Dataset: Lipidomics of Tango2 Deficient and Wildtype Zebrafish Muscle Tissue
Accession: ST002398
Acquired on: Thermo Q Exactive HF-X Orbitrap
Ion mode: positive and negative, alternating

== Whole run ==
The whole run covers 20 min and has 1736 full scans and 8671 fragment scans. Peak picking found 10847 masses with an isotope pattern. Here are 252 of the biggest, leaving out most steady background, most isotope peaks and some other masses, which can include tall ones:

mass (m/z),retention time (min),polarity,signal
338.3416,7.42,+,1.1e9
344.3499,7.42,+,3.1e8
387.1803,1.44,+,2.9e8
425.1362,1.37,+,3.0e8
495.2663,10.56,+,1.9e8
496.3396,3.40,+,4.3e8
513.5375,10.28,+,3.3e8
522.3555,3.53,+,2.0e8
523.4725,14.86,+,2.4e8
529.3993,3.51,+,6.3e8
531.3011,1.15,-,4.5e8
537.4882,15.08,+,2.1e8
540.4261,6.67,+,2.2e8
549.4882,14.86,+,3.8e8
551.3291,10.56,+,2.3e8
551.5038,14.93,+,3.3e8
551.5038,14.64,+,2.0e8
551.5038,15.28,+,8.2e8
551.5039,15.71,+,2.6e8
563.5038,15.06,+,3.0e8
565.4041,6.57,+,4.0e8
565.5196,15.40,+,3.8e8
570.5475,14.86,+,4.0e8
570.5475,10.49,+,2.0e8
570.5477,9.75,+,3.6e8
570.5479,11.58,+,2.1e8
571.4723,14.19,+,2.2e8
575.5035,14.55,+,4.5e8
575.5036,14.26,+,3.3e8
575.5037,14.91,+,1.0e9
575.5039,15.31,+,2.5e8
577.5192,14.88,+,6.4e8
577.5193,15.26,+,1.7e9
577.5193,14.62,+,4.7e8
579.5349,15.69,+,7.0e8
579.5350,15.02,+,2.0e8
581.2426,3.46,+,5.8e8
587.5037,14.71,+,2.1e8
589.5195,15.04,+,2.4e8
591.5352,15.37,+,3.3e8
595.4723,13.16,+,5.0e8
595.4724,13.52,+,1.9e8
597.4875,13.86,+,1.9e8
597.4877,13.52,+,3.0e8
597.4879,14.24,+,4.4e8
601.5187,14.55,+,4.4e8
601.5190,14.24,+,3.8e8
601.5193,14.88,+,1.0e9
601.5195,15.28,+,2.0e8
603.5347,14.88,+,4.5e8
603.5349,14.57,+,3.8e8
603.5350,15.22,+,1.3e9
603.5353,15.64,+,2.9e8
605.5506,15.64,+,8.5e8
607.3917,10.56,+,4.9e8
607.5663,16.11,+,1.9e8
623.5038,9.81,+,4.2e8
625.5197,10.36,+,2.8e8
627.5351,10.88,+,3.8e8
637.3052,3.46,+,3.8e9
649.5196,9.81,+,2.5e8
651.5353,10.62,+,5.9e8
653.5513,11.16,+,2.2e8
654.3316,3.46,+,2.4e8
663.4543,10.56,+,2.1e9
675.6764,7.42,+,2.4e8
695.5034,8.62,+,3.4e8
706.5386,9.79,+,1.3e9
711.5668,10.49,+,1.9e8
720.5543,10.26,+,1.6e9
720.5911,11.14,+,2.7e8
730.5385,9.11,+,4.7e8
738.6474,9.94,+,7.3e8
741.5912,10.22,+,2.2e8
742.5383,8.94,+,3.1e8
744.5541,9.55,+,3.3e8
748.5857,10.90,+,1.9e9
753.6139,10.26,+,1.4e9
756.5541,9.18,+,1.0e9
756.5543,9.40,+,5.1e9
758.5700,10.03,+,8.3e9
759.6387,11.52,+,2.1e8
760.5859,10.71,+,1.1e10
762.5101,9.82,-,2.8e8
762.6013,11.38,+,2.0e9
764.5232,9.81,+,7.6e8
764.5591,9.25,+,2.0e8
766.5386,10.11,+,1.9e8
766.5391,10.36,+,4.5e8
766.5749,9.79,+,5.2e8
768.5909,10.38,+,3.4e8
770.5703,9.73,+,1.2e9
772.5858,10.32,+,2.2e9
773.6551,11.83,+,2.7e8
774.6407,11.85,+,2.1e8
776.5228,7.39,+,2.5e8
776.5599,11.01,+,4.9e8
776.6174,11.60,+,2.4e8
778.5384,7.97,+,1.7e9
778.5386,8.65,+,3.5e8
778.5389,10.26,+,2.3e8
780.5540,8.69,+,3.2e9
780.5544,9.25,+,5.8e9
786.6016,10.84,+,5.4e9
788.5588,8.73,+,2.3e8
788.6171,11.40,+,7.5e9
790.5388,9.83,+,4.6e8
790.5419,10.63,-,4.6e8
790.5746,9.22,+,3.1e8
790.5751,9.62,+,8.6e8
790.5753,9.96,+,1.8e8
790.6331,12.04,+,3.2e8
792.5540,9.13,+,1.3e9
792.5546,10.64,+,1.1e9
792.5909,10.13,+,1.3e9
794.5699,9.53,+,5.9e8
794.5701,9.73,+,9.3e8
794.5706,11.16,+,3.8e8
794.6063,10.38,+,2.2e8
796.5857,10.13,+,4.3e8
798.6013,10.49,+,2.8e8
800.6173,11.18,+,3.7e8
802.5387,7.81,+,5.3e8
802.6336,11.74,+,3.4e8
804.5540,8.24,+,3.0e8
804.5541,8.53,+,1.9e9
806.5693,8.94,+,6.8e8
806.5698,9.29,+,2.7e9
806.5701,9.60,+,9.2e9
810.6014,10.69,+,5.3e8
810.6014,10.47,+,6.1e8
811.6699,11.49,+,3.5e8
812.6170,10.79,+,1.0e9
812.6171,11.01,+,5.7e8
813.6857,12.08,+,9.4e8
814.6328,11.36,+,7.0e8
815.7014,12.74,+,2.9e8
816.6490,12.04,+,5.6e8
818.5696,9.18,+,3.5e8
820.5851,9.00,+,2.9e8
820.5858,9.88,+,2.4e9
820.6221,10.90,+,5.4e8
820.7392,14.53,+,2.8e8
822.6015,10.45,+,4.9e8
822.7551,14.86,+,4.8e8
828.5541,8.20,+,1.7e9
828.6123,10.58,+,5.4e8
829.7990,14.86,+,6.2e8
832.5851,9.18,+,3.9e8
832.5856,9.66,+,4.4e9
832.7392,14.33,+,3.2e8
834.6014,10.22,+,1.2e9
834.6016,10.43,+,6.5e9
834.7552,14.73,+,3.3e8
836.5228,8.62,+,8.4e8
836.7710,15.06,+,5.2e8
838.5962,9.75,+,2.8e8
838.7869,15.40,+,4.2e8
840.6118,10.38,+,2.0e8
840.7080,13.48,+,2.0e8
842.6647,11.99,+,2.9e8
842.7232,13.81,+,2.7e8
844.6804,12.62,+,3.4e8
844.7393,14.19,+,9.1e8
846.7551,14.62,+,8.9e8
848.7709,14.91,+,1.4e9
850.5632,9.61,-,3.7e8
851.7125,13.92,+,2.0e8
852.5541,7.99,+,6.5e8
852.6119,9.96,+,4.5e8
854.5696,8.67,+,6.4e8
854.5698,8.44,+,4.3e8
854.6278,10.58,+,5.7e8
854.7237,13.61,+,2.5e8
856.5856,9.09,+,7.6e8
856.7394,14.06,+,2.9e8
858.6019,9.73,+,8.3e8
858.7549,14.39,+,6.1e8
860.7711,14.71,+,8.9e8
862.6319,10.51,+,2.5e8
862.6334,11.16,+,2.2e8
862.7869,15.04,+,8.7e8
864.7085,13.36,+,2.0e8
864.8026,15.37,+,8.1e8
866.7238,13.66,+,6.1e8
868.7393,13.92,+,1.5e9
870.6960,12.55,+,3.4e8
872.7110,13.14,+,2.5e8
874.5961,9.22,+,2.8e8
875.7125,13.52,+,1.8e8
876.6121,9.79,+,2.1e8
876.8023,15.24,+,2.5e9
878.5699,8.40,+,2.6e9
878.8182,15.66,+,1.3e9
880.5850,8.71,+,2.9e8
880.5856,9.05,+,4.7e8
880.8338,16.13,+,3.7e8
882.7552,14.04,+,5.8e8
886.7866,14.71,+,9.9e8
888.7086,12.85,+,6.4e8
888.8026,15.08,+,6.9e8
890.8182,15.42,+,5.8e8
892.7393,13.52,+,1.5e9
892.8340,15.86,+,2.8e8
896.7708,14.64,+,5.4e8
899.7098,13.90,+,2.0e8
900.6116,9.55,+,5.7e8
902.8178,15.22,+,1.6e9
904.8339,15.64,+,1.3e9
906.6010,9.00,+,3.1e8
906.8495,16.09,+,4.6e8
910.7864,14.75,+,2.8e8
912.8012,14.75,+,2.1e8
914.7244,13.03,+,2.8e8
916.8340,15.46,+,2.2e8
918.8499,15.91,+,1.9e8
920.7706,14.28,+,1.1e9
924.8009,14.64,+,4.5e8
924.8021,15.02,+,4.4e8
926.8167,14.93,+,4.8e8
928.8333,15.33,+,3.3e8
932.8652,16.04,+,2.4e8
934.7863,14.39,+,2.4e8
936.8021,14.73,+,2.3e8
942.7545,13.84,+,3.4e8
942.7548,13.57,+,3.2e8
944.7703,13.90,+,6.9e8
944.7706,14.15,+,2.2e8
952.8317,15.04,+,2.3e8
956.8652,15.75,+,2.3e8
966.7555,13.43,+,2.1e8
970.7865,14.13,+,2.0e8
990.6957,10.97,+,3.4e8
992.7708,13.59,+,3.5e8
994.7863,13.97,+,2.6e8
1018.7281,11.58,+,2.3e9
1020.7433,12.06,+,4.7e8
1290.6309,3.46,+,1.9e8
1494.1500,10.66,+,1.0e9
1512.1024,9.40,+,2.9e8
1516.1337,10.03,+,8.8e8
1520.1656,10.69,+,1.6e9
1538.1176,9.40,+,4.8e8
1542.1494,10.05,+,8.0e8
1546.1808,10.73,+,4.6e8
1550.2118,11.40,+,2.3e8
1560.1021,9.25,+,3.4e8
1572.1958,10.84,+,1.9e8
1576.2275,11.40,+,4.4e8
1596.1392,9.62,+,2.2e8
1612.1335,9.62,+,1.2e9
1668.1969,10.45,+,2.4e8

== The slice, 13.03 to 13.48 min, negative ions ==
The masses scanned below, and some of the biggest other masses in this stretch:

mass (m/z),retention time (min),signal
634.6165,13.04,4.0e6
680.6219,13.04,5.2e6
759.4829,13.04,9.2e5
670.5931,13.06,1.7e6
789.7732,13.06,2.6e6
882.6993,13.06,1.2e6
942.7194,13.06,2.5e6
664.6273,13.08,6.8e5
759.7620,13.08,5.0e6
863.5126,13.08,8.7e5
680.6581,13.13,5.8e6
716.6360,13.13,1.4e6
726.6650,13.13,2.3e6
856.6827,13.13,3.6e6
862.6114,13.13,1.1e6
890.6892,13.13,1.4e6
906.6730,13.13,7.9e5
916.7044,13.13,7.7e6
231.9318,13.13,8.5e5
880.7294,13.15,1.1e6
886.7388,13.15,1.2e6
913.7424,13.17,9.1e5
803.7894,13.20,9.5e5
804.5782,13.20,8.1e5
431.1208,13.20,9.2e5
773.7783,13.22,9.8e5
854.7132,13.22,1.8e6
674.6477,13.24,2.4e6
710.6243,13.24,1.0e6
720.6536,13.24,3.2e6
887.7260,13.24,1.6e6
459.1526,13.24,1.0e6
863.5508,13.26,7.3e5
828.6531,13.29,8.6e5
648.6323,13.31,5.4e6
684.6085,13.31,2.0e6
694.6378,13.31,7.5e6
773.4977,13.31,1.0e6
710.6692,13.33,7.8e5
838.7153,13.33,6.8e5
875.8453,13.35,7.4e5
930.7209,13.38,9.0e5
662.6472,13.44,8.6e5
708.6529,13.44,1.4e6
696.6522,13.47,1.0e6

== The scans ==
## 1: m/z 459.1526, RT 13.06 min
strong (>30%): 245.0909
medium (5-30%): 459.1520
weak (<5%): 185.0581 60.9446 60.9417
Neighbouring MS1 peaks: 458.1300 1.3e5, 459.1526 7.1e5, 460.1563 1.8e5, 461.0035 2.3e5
Ranked ion formulas (unconfirmed): C21H23N4O8- 0.52. The first would be C21H24N4O8 as [M-H]-.

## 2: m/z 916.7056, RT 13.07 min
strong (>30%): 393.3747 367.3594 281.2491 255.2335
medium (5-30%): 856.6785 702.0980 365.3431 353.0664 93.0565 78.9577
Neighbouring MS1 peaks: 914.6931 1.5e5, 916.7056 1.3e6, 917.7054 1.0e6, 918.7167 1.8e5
phosphatidylcholine; PC 42:1; C50H98NO8P; [M+HCOO]-.
Peak assignments: 393.3747: C26H49O2- | 367.3594: C24H47O2- | 365.3431: C24H45O2- | 353.0664: C12H18O10P- | 281.2491: C18H33O2- | 255.2335: C16H31O2- | 93.0565: C3H9O3-

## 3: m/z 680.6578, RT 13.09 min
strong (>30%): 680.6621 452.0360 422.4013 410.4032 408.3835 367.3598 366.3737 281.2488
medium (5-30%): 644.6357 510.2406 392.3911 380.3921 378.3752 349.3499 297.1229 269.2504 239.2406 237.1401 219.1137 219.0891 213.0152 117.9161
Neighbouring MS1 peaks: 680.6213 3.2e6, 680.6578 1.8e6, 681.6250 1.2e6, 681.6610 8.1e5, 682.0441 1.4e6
Ranked ion formulas (unconfirmed): C43H86NO4- 0.86. Assuming C43H86NO4-: fragment formulas: 644.6357 C43H82NO2-, 422.4013 C27H52NO2-, 410.4032 C26H52NO2-, 392.3911 C26H50NO-, 380.3921 C25H50NO-, 378.3752 C25H48NO-, 367.3598 C24H47O2-, 349.3499 C24H45O-, 281.2488 C18H33O2-, 269.2504 C17H33O2-. The spectrum may be mixed.

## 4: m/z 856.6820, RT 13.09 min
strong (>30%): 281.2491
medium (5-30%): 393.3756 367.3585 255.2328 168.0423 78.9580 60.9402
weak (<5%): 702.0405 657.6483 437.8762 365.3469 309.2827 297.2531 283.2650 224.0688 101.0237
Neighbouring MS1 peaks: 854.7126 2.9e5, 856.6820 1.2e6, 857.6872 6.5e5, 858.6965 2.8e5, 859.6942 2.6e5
Likely formula C49H96NO8P ([M-H]-, ion C49H95NO8P-). (p = 0.92).
Ranked candidates for C49H96NO8P [M-H]-: CCCCCCCCC=CCCCCCCCC(=O)OC(COC(=O)CCCCCCCCCCCCCCCCCCCCCCC)COP(=O)(O)OCCN(C)C 0.07 | CCCCCCCCC=CCCCCCCCC(=O)OCC(COP(=O)(O)OCCN(C)C)OC(=O)CCCCCCCCCCCCCCCCCCCCCCC 0.07 | none of these 0.86
Peak assignments: 393.3756: C26H49O2- | 367.3585: C24H47O2- | 281.2491: C18H33O2-

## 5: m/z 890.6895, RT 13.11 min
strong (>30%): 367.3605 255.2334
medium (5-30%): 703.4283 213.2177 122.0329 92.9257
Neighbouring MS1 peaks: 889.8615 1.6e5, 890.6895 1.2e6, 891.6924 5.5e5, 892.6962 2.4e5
Likely formula C47H94NO8P ([M+CH3COO]-, ion C49H97NO10P-). This scan alone may not settle the call. (p = 0.75).
Peak assignments: 367.3605: C24H47O2- | 255.2334: C16H31O2-

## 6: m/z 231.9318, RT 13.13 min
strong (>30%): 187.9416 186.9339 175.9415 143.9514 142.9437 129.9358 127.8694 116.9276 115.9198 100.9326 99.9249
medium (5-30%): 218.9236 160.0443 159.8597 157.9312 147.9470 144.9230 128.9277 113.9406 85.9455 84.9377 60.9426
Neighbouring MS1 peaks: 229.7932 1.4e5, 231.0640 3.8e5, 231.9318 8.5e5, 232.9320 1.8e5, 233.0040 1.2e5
Likely inorganic or metal-containing ion. (p = 0.80)

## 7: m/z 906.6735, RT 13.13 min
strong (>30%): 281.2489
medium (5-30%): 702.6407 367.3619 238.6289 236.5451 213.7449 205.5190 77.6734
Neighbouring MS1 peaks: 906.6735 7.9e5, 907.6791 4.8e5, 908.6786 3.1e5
Elutes with scan 2, and together they fit one molecule, C50H98NO8P, as [M+HCOO]- there and [M+Cl]- here. A weak lead: PC 42:1, C50H98NO8P, [M+Cl]-. This ion alone may not settle the call. (p = 0.62).
Peak assignments: 281.2489: C18H33O2-

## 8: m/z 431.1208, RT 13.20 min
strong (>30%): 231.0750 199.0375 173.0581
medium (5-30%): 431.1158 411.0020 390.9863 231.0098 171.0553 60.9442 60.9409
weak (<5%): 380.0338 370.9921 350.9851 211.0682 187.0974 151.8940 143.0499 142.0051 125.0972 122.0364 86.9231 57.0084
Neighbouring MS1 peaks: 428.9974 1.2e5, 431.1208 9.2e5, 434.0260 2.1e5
Ranked ion formulas (unconfirmed): C19H19N4O8- 0.14.

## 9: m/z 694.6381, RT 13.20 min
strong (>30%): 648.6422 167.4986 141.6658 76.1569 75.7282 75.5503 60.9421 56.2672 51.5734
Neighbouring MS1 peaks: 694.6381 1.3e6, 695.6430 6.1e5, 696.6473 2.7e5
Best ion formula, uncertain: C43H84NO5-. This scan alone may not settle the call. Much of the strong signal is not assigned to this ion.

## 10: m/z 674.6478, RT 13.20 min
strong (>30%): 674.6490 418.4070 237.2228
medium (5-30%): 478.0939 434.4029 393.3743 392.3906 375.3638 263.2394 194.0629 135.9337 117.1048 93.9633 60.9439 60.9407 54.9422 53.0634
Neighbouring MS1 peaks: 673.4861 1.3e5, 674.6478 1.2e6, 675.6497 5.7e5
A weak lead: Cer 44:2;O2, C44H85NO3, [M-H]-. (p = 0.59).
Peak assignments: 674.6490: precursor | 434.4029: C28H52NO2- | 418.4070: C28H52NO- | 393.3743: C26H49O2- | 392.3906: C26H50NO- | 375.3638: C26H47O- | 263.2394: C18H31O- | 237.2228: C16H29O-

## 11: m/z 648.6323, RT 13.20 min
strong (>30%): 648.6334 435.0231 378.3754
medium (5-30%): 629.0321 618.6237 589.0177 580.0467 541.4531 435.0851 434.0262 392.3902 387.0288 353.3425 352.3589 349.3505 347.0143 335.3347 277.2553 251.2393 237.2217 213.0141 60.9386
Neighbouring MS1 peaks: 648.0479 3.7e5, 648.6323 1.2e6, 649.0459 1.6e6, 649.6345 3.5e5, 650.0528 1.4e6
Appears at about the same time as scan 9, and together they fit one molecule, C42H83NO3, as [M+HCOO]- there and [M-H]- here. The ion is then C42H82NO3-.

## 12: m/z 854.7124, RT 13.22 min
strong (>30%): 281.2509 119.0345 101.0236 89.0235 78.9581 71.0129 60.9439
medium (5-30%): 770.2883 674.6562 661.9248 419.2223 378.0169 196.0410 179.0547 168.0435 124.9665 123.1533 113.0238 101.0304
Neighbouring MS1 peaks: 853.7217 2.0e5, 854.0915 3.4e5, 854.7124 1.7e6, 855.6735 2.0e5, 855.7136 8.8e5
Best ion formula, uncertain: C50H96NO9-. This ion alone may not settle the call.

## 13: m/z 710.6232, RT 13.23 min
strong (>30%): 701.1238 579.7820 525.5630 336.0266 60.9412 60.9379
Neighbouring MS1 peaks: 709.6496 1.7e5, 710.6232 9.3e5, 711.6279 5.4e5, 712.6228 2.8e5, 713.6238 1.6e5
Elutes with scan 10, and together they fit one molecule, C44H85NO3, as [M-H]- there and [M+Cl]- here. That would make the ion C44H85ClNO3-.

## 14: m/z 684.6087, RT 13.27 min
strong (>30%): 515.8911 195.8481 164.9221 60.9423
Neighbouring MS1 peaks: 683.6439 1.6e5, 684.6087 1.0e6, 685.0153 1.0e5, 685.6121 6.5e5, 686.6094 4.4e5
Comes out with scan 9, and the two masses fit one molecule, C42H83NO3, as [M+HCOO]- there and [M+Cl]- here. From this scan alone: Likely inorganic or metal-containing ion. (p = 0.65)

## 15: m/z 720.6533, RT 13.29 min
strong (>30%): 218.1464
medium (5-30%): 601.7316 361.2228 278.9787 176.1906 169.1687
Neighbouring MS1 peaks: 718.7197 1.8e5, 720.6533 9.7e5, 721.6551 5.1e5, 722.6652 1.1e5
Comes out with scan 10, and together they fit one molecule, C44H85NO3, as [M-H]- there and [M+HCOO]- here. The ion is then C45H86NO5-.

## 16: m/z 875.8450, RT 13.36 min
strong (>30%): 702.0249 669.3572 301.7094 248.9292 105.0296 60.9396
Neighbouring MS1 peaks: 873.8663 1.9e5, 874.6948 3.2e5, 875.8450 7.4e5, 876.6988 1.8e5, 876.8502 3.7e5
Best ion formula, uncertain: C57H111O5-. This scan alone may not settle the call. Much of the strong signal is not assigned to this ion.

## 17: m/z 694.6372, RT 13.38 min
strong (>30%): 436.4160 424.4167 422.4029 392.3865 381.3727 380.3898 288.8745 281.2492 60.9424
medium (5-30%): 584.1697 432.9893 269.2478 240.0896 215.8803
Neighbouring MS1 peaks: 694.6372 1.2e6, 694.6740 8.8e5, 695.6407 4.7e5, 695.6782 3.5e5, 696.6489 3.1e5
Best ion formula, uncertain: C43H84NO5-. (p = 0.75).
Peak assignments: 436.4160: C28H54NO2- | 424.4167: C27H54NO2- | 422.4029: C27H52NO2- | 380.3898: C25H50NO- | 281.2492: C18H33O2-

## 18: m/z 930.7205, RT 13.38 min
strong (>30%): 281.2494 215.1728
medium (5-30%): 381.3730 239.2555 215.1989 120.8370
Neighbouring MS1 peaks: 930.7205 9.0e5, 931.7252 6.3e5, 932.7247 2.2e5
Best ion formula, uncertain: C52H101NO10P-. This scan alone may not settle the call. Much of the strong signal is not assigned to this ion.

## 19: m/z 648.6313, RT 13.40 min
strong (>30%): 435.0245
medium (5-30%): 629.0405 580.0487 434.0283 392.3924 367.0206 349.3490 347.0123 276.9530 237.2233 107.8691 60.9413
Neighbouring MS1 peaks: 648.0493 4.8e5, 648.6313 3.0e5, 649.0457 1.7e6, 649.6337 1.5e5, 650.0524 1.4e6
Comes out with scan 9, and together they fit one molecule, C42H83NO3, as [M+HCOO]- there and [M-H]- here. So this ion is probably C42H82NO3-.

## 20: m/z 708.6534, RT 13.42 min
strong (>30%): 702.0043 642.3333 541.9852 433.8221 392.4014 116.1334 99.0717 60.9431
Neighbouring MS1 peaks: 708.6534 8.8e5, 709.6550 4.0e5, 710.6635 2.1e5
Best ion formula, uncertain: C44H86NO5-. This ion alone may not settle the call. Much of the strong signal is not assigned to this ion.

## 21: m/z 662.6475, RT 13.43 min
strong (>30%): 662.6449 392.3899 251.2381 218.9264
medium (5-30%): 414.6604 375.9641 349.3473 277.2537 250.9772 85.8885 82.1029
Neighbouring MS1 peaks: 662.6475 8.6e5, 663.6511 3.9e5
A weak lead: Cer 43:1;O2, C43H85NO3, [M-H]-.

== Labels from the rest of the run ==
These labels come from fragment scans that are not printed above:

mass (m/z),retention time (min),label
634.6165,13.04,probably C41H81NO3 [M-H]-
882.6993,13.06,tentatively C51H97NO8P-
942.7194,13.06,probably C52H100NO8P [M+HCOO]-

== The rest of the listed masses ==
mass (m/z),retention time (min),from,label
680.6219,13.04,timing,probably [M+HCOO]- of the molecule that gives 634.6165 (C41H81NO3)
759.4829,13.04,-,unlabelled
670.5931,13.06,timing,probably [M+Cl]- of the molecule that gives 634.6165 (C41H81NO3)
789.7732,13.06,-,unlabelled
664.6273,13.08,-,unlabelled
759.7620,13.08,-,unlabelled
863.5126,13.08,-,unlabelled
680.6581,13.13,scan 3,unlabelled
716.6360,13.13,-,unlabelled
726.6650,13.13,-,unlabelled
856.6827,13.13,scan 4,probably C49H96NO8P [M-H]-
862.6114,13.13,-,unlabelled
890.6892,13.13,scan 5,probably C47H94NO8P [M+CH3COO]-
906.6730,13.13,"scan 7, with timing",probably [M+Cl]- of the molecule that gives 916.7044 (PC 42:1)
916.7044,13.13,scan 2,"PC 42:1, C50H98NO8P [M+HCOO]-"
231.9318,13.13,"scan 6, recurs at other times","probably an inorganic or metal-containing ion (perhaps background, or a peak's tail)"
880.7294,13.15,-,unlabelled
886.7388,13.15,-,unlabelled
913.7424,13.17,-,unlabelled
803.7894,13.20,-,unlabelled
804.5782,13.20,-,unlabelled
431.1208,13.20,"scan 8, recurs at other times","unlabelled (perhaps background, or a peak's tail)"
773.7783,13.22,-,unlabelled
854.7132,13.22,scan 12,tentatively C50H96NO9-
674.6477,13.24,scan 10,"tentatively Cer 44:2;O2, C44H85NO3 [M-H]-"
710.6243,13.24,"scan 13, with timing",probably [M+Cl]- of the molecule that gives 674.6477 (tentatively Cer 44:2;O2)
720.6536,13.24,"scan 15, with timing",probably [M+HCOO]- of the molecule that gives 674.6477 (tentatively Cer 44:2;O2)
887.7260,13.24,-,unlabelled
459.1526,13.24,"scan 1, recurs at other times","unlabelled (perhaps background, or a peak's tail)"
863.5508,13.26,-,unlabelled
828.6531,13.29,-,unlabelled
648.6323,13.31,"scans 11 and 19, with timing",probably [M-H]- of the molecule that gives 694.6378 (tentatively C42H83NO3)
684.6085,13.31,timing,probably [M+Cl]- of the molecule that gives 694.6378 (tentatively C42H83NO3)
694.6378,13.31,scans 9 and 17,"tentatively C43H84NO5- (the spectrum may be mixed), which with 648.6323 and 684.6085 fits [M+HCOO]- of C42H83NO3"
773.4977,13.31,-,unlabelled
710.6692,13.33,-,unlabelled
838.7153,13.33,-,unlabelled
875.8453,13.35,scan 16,tentatively C57H111O5- (the spectrum may be mixed)
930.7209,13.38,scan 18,tentatively C52H101NO10P- (the spectrum may be mixed)
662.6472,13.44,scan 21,"tentatively Cer 43:1;O2, C43H85NO3 [M-H]-"
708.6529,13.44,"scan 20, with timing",probably [M+HCOO]- of the molecule that gives 662.6472 (tentatively Cer 43:1;O2)
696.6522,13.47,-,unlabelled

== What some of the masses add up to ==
- At 13.04 min, 3 masses probably come from one molecule, C41H81NO3: 634.6165 [M-H]-, 680.6219 [M+HCOO]- and 670.5931 [M+Cl]-.
- At 13.13 min, 2 masses probably come from one molecule, PC 42:1 (C50H98NO8P): 916.7044 [M+HCOO]- and 906.6730 [M+Cl]-.
- At 13.24 min, 3 masses probably come from one molecule, tentatively Cer 44:2;O2 (C44H85NO3): 674.6477 [M-H]-, 720.6536 [M+HCOO]- and 710.6243 [M+Cl]-.
- At 13.31 min, 3 masses probably come from one molecule, C42H83NO3: 694.6378 [M+HCOO]-, 648.6323 [M-H]- and 684.6085 [M+Cl]-.
- At 13.44 min, 2 masses probably come from one molecule, tentatively Cer 43:1;O2 (C43H85NO3): 662.6472 [M-H]- and 708.6529 [M+HCOO]-.